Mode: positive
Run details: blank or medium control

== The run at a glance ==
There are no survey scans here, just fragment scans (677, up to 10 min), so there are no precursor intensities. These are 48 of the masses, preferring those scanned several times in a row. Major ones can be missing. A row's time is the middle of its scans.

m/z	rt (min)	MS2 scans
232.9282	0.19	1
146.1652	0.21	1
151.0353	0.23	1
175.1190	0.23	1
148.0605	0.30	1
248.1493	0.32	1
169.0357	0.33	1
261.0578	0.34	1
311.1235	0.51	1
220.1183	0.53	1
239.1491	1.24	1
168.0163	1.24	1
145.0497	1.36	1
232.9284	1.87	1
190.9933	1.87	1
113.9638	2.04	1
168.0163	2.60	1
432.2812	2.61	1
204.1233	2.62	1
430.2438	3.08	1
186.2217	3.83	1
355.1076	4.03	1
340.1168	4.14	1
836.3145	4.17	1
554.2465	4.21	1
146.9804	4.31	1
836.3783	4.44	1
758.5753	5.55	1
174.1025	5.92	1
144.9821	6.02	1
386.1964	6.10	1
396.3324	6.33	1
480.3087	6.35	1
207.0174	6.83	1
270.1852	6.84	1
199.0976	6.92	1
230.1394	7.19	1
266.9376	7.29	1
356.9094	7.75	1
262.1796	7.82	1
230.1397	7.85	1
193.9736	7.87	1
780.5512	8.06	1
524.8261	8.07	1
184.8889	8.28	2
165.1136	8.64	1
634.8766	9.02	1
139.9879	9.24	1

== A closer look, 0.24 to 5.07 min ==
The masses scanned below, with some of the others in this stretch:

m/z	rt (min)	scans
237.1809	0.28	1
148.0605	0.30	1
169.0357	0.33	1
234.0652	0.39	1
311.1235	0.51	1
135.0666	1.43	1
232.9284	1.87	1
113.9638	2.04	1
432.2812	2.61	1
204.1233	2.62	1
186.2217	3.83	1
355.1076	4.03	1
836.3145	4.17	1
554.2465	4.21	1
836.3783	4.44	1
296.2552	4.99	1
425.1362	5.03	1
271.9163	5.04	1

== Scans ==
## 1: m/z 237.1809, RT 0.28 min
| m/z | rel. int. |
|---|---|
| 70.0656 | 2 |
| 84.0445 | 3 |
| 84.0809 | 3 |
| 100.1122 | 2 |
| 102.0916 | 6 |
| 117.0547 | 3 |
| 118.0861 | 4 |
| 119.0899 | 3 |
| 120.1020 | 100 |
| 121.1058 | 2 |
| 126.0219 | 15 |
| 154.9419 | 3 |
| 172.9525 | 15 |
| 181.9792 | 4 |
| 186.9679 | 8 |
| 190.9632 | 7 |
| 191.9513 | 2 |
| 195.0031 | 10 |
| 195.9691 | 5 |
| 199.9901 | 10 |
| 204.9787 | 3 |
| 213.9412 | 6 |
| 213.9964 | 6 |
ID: Tentative composition C10H25N2O4+. This ion alone may not settle the call. (p = 0.72)

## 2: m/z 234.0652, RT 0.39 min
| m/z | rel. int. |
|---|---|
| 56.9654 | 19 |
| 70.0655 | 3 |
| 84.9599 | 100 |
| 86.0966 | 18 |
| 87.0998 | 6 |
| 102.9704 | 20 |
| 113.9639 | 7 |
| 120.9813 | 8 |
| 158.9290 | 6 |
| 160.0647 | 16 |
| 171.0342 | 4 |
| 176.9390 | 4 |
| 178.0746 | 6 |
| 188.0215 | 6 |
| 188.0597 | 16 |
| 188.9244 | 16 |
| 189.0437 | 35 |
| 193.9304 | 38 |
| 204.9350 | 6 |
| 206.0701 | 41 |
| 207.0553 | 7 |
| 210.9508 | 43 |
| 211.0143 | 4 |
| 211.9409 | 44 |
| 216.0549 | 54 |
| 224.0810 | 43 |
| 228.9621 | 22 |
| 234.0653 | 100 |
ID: Probably not a sample metabolite as such: calcium adduct ion, CaC7H16NO5+. (p = 0.84)

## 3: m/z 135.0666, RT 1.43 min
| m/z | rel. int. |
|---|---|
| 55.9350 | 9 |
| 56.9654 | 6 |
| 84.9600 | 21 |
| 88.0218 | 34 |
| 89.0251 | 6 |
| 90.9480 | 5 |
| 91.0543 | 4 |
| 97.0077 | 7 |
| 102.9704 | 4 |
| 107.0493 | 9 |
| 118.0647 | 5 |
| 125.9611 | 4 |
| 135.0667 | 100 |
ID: Tentative composition C6H7N4+. This spectrum alone may not be enough to confirm it.

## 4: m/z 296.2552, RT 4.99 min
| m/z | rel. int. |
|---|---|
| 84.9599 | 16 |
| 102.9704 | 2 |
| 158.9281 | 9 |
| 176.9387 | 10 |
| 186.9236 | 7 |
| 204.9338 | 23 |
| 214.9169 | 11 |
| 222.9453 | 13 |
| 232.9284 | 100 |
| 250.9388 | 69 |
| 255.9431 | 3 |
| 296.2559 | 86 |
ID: Likely inorganic or metal-containing ion. (p = 0.80)

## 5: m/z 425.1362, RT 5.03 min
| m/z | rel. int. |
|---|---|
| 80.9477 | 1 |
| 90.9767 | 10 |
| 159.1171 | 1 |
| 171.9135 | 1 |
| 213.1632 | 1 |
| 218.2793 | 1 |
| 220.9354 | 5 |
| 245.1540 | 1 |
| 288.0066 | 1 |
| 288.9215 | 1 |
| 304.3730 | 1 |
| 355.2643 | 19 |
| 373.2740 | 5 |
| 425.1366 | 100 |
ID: Ion formula C22H26KO6+; adduct and structure open. This ion alone may not settle the call.

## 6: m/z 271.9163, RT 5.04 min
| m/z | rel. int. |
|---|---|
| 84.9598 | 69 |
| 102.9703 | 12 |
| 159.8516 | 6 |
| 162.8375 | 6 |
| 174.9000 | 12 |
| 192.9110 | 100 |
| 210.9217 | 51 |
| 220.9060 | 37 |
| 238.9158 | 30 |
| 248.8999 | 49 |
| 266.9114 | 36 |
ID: Likely inorganic or metal-containing ion. (p = 0.80)

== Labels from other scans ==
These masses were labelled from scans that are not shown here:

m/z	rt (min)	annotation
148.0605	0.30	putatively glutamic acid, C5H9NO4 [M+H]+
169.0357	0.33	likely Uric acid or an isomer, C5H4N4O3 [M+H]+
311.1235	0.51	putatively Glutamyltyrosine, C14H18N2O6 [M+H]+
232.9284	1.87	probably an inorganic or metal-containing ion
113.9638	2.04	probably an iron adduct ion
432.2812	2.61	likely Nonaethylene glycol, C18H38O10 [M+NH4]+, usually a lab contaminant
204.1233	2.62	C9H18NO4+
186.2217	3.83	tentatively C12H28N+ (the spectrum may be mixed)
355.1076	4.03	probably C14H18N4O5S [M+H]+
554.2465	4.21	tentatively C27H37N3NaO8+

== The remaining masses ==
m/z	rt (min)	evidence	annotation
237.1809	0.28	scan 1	tentatively C10H25N2O4+
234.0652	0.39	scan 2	probably a calcium adduct ion
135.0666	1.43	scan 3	tentatively C6H7N4+
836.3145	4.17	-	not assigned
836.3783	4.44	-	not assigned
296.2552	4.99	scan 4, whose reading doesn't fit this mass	not assigned
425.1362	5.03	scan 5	probably C22H26KO6+
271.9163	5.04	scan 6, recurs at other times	probably an inorganic or metal-containing ion (perhaps background, or a peak's tail)